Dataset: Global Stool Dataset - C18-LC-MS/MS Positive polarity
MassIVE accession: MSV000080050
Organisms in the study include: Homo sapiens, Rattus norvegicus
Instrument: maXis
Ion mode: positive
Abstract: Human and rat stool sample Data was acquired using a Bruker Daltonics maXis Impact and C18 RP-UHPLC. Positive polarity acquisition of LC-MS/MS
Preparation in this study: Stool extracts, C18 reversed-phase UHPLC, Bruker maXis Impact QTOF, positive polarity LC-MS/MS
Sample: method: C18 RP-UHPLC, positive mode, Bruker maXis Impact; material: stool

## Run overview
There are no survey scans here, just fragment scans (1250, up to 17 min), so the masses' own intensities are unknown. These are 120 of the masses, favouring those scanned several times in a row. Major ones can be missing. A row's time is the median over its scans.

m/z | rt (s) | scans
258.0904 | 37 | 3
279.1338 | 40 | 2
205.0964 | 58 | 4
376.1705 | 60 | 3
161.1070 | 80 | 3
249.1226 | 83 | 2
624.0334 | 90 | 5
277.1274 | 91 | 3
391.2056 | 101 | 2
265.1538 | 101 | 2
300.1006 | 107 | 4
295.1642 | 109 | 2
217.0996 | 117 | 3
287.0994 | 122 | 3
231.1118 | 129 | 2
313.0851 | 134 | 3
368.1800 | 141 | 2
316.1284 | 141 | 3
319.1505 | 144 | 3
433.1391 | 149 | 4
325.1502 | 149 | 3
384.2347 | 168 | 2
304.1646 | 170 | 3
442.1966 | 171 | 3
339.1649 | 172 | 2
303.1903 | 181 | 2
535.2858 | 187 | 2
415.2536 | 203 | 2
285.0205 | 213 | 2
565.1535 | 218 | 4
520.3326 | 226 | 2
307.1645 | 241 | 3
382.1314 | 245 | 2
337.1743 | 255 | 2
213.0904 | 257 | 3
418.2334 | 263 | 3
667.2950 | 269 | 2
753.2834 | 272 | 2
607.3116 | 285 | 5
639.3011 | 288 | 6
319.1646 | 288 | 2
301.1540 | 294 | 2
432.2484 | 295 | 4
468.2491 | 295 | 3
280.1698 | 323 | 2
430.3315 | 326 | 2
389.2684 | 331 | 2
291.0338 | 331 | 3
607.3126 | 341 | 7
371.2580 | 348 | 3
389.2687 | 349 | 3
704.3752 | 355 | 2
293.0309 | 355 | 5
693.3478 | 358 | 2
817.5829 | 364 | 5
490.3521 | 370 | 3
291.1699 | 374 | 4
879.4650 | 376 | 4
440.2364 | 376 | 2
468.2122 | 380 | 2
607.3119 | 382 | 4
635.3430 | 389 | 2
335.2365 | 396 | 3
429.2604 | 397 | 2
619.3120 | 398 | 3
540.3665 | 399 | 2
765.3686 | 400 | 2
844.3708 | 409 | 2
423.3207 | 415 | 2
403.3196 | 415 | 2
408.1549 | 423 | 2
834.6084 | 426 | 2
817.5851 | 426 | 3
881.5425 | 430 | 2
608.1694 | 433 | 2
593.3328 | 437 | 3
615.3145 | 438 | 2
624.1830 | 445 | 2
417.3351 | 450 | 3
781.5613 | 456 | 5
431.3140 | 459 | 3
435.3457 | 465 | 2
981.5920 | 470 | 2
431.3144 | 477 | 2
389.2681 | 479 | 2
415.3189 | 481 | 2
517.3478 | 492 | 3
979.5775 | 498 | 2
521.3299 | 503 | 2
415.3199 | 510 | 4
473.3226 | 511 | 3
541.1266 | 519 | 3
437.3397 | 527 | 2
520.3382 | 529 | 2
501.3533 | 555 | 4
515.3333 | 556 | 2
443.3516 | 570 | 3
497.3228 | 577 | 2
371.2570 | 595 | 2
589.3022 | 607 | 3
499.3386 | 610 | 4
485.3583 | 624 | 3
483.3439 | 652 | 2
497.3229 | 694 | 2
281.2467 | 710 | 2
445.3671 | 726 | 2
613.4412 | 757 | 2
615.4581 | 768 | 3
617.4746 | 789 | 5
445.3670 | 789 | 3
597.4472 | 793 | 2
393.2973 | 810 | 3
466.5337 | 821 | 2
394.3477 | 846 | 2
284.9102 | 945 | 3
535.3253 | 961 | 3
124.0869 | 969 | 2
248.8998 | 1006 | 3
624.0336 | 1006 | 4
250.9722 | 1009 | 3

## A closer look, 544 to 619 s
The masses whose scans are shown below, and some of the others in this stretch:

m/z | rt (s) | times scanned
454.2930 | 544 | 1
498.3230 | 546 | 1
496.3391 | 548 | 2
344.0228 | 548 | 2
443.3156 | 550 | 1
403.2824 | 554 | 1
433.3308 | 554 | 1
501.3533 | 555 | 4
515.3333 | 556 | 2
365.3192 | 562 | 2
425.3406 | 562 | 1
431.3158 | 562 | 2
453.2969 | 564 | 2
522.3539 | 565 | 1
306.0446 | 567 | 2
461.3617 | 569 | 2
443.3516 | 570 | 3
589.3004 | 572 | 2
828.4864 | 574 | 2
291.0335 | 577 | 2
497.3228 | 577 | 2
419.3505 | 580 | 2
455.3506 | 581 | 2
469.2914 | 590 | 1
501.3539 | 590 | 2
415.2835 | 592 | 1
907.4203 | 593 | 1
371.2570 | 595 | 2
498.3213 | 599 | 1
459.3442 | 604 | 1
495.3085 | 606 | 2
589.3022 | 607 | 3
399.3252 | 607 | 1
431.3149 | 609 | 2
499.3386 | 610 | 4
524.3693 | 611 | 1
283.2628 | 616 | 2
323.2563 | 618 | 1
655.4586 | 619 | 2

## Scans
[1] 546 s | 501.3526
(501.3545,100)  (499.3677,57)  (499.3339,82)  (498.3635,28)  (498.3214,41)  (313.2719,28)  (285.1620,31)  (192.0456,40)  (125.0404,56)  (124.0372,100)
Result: No annotation.

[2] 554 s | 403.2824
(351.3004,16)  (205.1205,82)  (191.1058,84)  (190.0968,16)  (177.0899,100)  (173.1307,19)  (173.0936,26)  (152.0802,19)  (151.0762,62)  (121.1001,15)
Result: Fragment formulas: 205.1205 C13H17O2+, 191.1058 C12H15O2+, 177.0899 C11H13O2+, 173.1307 C13H17+, 121.1001 C9H13+. Best ion formula, uncertain: C25H39O4+. Confidence 0.51.

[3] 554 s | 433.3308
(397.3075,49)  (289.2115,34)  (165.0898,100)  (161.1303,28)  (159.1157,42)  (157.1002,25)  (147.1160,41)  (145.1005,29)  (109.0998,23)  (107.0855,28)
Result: The ion is C27H45O4+. Confidence 0.99. Likely class: Steroids and steroid derivatives.

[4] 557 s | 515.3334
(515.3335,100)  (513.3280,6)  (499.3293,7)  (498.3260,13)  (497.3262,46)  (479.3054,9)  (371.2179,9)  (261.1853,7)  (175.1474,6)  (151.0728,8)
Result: Fragments: 371.2179 C21H32NaO4+, 261.1853 C17H25O2+, 175.1474 C13H19+, 151.0728 C7H12NaO2+. Best ion formula, uncertain: C29H48NaO6+.

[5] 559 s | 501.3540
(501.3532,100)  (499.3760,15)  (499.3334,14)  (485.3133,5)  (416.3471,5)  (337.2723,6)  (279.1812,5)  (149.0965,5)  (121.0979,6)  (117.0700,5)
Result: Small ions: 149.0965 C10H13O+, 117.0700 C9H9+.

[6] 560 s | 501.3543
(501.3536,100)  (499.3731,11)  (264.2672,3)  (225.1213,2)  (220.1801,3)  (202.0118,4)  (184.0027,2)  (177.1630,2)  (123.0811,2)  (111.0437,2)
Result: Small ions: 123.0811 C8H11O+.

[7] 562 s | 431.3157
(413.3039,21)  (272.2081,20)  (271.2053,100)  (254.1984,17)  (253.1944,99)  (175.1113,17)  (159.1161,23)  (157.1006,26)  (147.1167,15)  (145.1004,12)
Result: Assigned ions: 271.2053 C19H27O+, 253.1944 C19H25+, 157.1006 C12H13+. The ion is C27H43O4+. Confidence 1.00. Likely class: Steroids and steroid derivatives.

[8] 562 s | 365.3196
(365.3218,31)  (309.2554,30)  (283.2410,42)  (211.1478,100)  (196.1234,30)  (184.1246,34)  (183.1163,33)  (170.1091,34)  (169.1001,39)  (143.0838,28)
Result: Mass differences fit C4H8 to 309.2554. Assigned ions: 309.2554 C23H33+, 283.2410 C21H31+, 211.1478 C16H19+, 183.1163 C14H15+, 169.1001 C13H13+. Best ion formula, uncertain: C27H41+. Confidence 0.75.
Ranked candidates:
  Cc1cc2c(c3c1C(C(C)CCCC(C)C)CC3)CCC1CC(O)CCC21C as [M+H-H2O]+ (0.09)
  Cc1c2c(cc3c1CCC1(C)C3CCC1C(C)CCCC(C)C)C=CCC2 as [M+H]+ (0.05)
  none of these (0.86)

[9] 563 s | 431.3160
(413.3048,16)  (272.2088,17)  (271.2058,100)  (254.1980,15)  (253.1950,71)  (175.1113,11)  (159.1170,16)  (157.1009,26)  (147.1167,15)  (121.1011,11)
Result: Fragments: 413.3048 C27H41O3+, 271.2058 C19H27O+, 253.1950 C19H25+, 159.1170 C12H15+, 157.1009 C12H13+, 147.1167 C11H15+. The ion is C27H43O4+. Confidence 1.00. Likely class: Steroids and steroid derivatives.

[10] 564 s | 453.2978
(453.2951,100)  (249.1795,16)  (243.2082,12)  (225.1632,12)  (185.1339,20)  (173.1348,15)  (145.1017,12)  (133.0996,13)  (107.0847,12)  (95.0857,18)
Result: Best ion formula, uncertain: C27H42NaO4+. This ion alone may not settle the call.

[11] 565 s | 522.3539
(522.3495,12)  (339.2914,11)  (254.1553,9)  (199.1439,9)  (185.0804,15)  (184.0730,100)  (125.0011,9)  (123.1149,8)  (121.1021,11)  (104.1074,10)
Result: Fragments: 185.0804 C9H13O4+, 184.0730 C5H15NO4P+, 104.1074 C5H14NO+. LPC 18:1, C26H52NO7P, [M+H]+; lysophosphatidylcholine by its class-specific fragments.

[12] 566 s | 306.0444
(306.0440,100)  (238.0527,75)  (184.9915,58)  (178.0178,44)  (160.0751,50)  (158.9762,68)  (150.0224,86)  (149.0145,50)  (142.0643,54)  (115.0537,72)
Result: Assigned ions: 184.9915 C9H7Cl2+, 158.9762 C7H5Cl2+, 142.0643 C10H8N+, 115.0537 C9H7+. C16H14Cl2NO+; most likely C16H13Cl2NO as [M+H]+. No structure assigned. Confidence 0.97.
Ranked candidates for C16H13Cl2NO [M+H]+:
  ON=C1CCC(c2ccc(Cl)c(Cl)c2)c2ccccc21 (0.30)
  O=C1CCC(c2ccc(Cl)c(Cl)c2)c2ccccc2N1 (0.04)
  none of these (0.66)

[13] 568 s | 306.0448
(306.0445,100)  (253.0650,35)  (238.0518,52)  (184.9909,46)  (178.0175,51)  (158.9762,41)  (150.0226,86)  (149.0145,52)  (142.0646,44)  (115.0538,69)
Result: Peaks explained: 184.9909 C9H7Cl2+, 149.0145 C9H6Cl+, 115.0538 C9H7+. C16H14Cl2NO+; most likely C16H13Cl2NO as [M+H]+. No structure assigned. Confidence 0.97.
Ranked candidates for C16H13Cl2NO [M+H]+:
  ON=C1CCC(c2ccc(Cl)c(Cl)c2)c2ccccc21 (0.30)
  O=C1CCC(c2ccc(Cl)c(Cl)c2)c2ccccc2N1 (0.04)
  none of these (0.66)

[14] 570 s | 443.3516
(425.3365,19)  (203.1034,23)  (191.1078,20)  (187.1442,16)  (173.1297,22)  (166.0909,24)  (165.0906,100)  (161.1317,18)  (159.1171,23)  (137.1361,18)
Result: Fragments: 165.0906 C10H13O2+, 161.1317 C12H17+, 159.1171 C12H15+. The ion is C29H47O3+. Confidence 0.98.

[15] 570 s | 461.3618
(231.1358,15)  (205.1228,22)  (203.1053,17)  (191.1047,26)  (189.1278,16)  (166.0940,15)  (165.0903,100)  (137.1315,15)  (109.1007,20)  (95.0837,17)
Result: Best ion formula, uncertain: C29H49O4+. Confidence 0.80. Likely class: Prenol lipids.
Ranked candidates for C29H48O4 [M+H]+:
  13'-carboxy-alpha-tocopherol, Cc1c(C)c2c(c(C)c1O)CCC(C)(CCCC(C)CCCC(C)CCCC(C)C(=O)O)O2 (0.31)
  none of these (0.69)

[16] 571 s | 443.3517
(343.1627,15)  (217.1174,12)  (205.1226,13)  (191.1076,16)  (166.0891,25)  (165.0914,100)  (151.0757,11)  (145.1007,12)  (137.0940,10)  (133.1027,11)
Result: Assigned product ions: 205.1226 C13H17O2+, 165.0914 C10H13O2+, 145.1007 C11H13+. The ion is C29H47O3+. Confidence 0.98. Likely class: Prenol lipids.
Ranked candidates for C29H48O4 [M+H-H2O]+:
  13'-carboxy-alpha-tocopherol, Cc1c(C)c2c(c(C)c1O)CCC(C)(CCCC(C)CCCC(C)CCCC(C)C(=O)O)O2 (0.14)
  none of these (0.86)

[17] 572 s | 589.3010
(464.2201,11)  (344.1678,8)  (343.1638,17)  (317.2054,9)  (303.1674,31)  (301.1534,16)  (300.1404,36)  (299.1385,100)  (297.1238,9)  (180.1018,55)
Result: Fragment formulas: 299.1385 C17H19N2O3+, 180.1018 C10H14NO2+. Tentatively C=CC1=C(C)C(Cc2[nH]c(Cc3[nH]c(C=C4NC(=O)C(C)=C4CC)c(C)c3CCC(=O)O)c(CCC(=O)O)c2C)NC1=O or a related isomer (C33H40N4O6, [M+H]+). Confidence 0.51. Likely class: Tetrapyrroles and derivatives.

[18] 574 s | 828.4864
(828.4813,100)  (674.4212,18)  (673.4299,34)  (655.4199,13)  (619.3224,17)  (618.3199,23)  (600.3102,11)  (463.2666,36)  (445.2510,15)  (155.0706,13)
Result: Small ions: 155.0706 C8H11O3+.

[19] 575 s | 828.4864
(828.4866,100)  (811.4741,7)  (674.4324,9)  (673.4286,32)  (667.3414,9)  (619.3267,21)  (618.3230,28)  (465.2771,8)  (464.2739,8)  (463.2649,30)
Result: Unassigned.

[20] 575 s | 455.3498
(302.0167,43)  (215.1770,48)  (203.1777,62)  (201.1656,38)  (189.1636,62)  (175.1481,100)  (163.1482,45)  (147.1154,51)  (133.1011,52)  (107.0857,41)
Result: Fragment formulas: 203.1777 C15H23+, 189.1636 C14H21+, 175.1481 C13H19+, 163.1482 C12H19+, 147.1154 C11H15+, 133.1011 C10H13+. Best ion formula, uncertain: C30H47O3+. Confidence 0.85.
Ranked candidates:
  9(11)-Dehydroglycyrrhetic acid, CC1(C(=O)O)CCC2(C)CCC3(C)C(=CC=C4C5(C)CCC(O)C(C)(C)C5CCC43C)C2C1 as [M+H]+ (0.06)
  Maslinic acid, CC1(C)CCC2(C(=O)O)CCC3(C)C(=CCC4C5(C)CC(O)C(O)C(C)(C)C5CCC43C)C2C1 as [M+H-H2O]+ (0.05)
  none of these (0.89)

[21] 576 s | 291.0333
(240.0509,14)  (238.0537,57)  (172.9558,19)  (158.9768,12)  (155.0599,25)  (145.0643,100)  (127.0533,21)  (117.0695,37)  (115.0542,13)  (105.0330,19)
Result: Assigned product ions: 145.0643 C10H9O+, 117.0695 C9H9+. C16H13Cl2O+; most likely C16H12Cl2O as [M+H]+. No structure assigned. Confidence 0.96.
Ranked candidates for C16H12Cl2O [M+H]+:
  4-(3,4-dichlorophenyl)-3,4-dihydro-2H-naphthalen-1-one, O=C1CCC(c2ccc(Cl)c(Cl)c2)c2ccccc21 (0.49)
  4-(2,4-dichlorophenyl)-3,4-dihydro-2H-naphthalen-1-one, O=C1CCC(c2ccc(Cl)cc2Cl)c2ccccc21 (0.08)
  4-(2,3-dichlorophenyl)-3,4-dihydro-2H-naphthalen-1-one, O=C1CCC(c2cccc(Cl)c2Cl)c2ccccc21 (0.03)
  none of these (0.40)

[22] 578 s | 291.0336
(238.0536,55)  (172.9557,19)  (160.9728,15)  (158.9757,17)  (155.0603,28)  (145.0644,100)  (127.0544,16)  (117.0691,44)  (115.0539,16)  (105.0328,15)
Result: Peaks explained: 172.9557 C7H3Cl2O+, 158.9757 C7H5Cl2+, 145.0644 C10H9O+, 127.0544 C10H7+, 117.0691 C9H9+, 115.0539 C9H7+. C16H13Cl2O+; most likely C16H12Cl2O as [M+H]+. No structure assigned. Confidence 0.96.
Ranked candidates for C16H12Cl2O [M+H]+:
  4-(3,4-dichlorophenyl)-3,4-dihydro-2H-naphthalen-1-one, O=C1CCC(c2ccc(Cl)c(Cl)c2)c2ccccc21 (0.49)
  4-(2,4-dichlorophenyl)-3,4-dihydro-2H-naphthalen-1-one, O=C1CCC(c2ccc(Cl)cc2Cl)c2ccccc21 (0.08)
  4-(2,3-dichlorophenyl)-3,4-dihydro-2H-naphthalen-1-one, O=C1CCC(c2cccc(Cl)c2Cl)c2ccccc21 (0.03)
  none of these (0.40)

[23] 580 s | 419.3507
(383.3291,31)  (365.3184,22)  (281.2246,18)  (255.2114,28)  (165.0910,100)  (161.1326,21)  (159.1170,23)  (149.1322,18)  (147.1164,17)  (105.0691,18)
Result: Assigned product ions: 383.3291 C27H43O+, 365.3184 C27H41+, 165.0910 C10H13O2+, 159.1170 C12H15+. The ion is C27H47O3+. Confidence 1.00. Likely class: Steroids and steroid derivatives.

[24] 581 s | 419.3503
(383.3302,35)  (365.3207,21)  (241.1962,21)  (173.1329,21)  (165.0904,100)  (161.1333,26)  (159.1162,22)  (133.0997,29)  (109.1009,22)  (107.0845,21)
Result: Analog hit: 5beta-Bufol | CC(CCCC(C)(O)CO)C1CCC2C3C(O)CC4CC(O)CCC4(C)C3CC(O)C12C | [M+H-2H2O]+ | delta +2.0157 | +H2. That gives C27H47O3+. The link is tentative.

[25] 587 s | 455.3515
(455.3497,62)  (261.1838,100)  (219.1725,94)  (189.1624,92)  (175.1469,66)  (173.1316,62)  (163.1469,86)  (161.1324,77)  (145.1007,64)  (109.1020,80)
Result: Fragment formulas: 261.1838 C17H25O2+, 219.1725 C15H23O+, 189.1624 C14H21+. The ion is C30H47O3+. Confidence 1.00. Likely class: Prenol lipids.

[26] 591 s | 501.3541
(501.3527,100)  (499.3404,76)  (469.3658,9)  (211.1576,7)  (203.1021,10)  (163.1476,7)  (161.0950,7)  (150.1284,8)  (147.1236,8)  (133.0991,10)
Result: Small ions: 163.1476 C12H19+, 150.1284 C10H16N+, 147.1236 C5H15N4O+.

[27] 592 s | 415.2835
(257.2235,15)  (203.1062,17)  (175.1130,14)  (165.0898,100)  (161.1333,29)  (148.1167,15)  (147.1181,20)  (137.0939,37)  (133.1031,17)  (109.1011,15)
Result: Fragments: 203.1062 C13H15O2+, 165.0898 C10H13O2+. Best ion formula, uncertain: C26H39O4+.

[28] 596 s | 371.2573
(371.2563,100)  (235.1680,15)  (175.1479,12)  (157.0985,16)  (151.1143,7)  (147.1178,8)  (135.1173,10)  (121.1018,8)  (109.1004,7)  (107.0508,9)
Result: Assigned product ions: 235.1680 C15H23O2+, 175.1479 C13H19+. The ion is C24H35O3+.

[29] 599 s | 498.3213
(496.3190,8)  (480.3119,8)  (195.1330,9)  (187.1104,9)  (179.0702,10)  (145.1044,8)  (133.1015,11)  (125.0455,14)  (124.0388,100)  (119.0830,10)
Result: Best ion formula, uncertain: C27H48NO5S+. A better scan would help confirm this. Confidence 0.57.
Ranked candidates for C27H47NO5S [M+H]+:
  CC(CCC(=O)NCCS(C)(=O)=O)C1CCC2C3C(O)CC4CC(O)CCC4(C)C3CCC12C (0.11)
  CC(CCC(=O)NCCS(C)(=O)=O)C1CCC2C3CCC4CC(O)CCC4(C)C3CC(O)C12C (0.07)
  none of these (0.82)

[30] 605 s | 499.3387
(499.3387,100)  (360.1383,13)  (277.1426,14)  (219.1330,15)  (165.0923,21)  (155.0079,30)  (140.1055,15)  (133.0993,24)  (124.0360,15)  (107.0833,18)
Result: Best ion formula, uncertain: C29H48NaO5+. A better scan would help confirm this.

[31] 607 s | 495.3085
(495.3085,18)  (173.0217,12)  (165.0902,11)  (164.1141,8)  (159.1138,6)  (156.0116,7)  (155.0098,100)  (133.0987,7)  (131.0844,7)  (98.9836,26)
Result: Assigned ions: 165.0902 C10H13O2+, 155.0098 C3H8O5P+, 98.9836 H4O4P+. Tentatively the lipid LPG O-18:2 (C24H47O8P, [M+H]+). Confidence 0.58.

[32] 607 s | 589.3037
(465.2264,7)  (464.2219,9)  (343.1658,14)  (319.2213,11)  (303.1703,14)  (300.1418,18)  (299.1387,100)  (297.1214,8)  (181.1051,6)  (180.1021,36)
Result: Assigned product ions: 319.2213 C15H31N2O5+, 303.1703 C17H23N2O3+, 299.1387 C17H19N2O3+, 180.1021 C10H14NO2+. Tentatively C=CC1=C(C)C(Cc2[nH]c(Cc3[nH]c(C=C4NC(=O)C(C)=C4CC)c(C)c3CCC(=O)O)c(CCC(=O)O)c2C)NC1=O or a related isomer (C33H40N4O6, [M+H]+). Confidence 0.50. Likely class: Tetrapyrroles and derivatives.

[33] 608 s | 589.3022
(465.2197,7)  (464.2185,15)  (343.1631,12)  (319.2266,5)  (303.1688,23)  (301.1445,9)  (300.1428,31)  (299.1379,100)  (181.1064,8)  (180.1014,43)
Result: Peaks explained: 343.1631 C19H23N2O4+, 303.1688 C17H23N2O3+, 299.1379 C17H19N2O3+, 180.1014 C10H14NO2+. Tentatively C=CC1=C(C)C(Cc2[nH]c(Cc3[nH]c(C=C4NC(=O)C(C)=C4CC)c(C)c3CCC(=O)O)c(CCC(=O)O)c2C)NC1=O or a related isomer (C33H40N4O6, [M+H]+). Confidence 0.50. Likely class: Tetrapyrroles and derivatives.

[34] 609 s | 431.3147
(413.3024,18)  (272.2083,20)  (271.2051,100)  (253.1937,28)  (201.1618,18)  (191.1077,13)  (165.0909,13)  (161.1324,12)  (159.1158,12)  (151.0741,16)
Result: Assigned product ions: 413.3024 C27H41O3+, 271.2051 C19H27O+, 253.1937 C19H25+. C27H43O4+; most likely C27H42O4 as [M+H]+. No structure assigned. Confidence 0.90.
Ranked candidates:
  Nuatigenin, CC1C2C(CC3C4CC=C5CC(O)CCC5(C)C4CCC32C)OC12CCC(C)(CO)O2 as [M+H]+ (0.06)
  1beta-Hydroxycrabbogenin, C=C1CCC2(OC1)OC1CC3C4CCC5CC(O)CC(O)C5(C)C4CCC3(C)C1C2C as [M+H]+ (0.04)
  CC1C2C(CC3C4CCC5CC(O)CC(O)C5(C)C4CCC32C)OC12CCC(C)(O)CO2 as [M+H-H2O]+ (0.04)
  Isonuatigenin, CC1C2C(CC3C4CC=C5CC(O)CCC5(C)C4CCC32C)OC12CCC(C)(O)CO2 as [M+H]+ (0.03)
  none of these (0.83)

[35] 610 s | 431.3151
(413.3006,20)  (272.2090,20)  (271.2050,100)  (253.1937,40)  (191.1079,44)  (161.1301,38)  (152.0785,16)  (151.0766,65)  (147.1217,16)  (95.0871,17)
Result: The ion is C27H43O4+. A better scan would help confirm this.

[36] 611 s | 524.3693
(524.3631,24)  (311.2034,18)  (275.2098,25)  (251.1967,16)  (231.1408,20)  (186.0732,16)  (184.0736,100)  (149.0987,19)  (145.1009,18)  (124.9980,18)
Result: The ion is C26H55NO7P+. A better scan would help confirm this.

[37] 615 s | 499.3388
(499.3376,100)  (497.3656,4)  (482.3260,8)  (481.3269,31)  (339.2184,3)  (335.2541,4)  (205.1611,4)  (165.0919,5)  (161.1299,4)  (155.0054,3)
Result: Mass differences fit H2O to 481.3269. Best ion formula, uncertain: C29H48NaO5+. A better scan would help confirm this. Confidence 0.79.

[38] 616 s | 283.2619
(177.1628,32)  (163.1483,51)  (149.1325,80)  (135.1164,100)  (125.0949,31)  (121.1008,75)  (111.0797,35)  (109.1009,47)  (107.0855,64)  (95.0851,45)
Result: Peaks explained: 149.1325 C11H17+, 135.1164 C10H15+, 121.1008 C9H13+. The ion is C18H35O2+. Confidence 1.00. Likely class: Fatty Acyls.

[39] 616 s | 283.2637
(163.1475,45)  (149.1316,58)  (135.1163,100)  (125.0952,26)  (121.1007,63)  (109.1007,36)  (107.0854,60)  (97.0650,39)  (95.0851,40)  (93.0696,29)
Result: Fragments: 135.1163 C10H15+, 121.1007 C9H13+, 107.0854 C8H11+. The ion is C18H35O2+. Confidence 1.00.

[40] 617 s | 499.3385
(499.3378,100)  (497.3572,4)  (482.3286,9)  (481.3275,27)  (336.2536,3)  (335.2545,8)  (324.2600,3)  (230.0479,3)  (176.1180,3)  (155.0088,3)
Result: Mass differences fit H2O to 481.3275. Fragments: 481.3275 C29H46NaO4+, 335.2545 C19H36NaO3+. Best ion formula, uncertain: C29H48NaO5+. Confidence 0.54.

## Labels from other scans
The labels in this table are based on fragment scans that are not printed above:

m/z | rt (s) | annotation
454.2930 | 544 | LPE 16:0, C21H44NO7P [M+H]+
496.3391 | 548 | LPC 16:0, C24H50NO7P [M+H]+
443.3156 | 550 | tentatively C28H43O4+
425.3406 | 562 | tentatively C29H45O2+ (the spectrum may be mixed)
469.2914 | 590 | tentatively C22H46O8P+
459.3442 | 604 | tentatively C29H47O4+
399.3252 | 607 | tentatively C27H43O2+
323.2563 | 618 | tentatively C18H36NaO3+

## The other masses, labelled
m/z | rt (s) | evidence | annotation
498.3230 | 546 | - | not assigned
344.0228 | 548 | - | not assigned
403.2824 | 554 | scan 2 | tentatively C25H39O4+
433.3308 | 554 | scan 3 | C27H45O4+
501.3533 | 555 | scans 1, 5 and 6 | not assigned
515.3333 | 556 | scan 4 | tentatively C29H48NaO6+
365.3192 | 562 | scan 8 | tentatively C27H41+
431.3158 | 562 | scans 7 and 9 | C27H43O4+
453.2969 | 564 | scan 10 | tentatively C27H42NaO4+
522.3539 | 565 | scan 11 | LPC 18:1, C26H52NO7P [M+H]+
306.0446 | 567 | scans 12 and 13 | probably C16H13Cl2NO [M+H]+
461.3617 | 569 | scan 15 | tentatively C29H49O4+
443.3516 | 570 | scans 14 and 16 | C29H47O3+
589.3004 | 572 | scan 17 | tentatively C=CC1=C(C)C(Cc2[nH]c(Cc3[nH]c(C=C4NC(=O)C(C)=C4CC)c(C)c3CCC(=O)O)c(CCC(=O)O)c2C)NC1=O or an isomer, C33H40N4O6 [M+H]+
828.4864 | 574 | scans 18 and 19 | not assigned
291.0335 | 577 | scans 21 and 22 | probably C16H12Cl2O [M+H]+
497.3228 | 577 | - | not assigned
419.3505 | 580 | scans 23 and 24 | C27H47O3+
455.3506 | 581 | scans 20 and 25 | tentatively C30H47O3+
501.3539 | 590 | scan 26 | not assigned
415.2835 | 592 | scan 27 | tentatively C26H39O4+
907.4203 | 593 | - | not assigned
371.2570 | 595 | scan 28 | probably C24H35O3+
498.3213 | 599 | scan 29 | tentatively C27H48NO5S+
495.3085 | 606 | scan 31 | tentatively LPG O-18:2, C24H47O8P [M+H]+
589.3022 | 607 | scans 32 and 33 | tentatively C=CC1=C(C)C(Cc2[nH]c(Cc3[nH]c(C=C4NC(=O)C(C)=C4CC)c(C)c3CCC(=O)O)c(CCC(=O)O)c2C)NC1=O or an isomer, C33H40N4O6 [M+H]+
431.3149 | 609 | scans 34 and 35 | probably C27H42O4 [M+H]+
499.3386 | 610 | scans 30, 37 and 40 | tentatively C29H48NaO5+
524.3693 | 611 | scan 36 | probably C26H55NO7P+
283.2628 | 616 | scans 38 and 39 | C18H35O2+
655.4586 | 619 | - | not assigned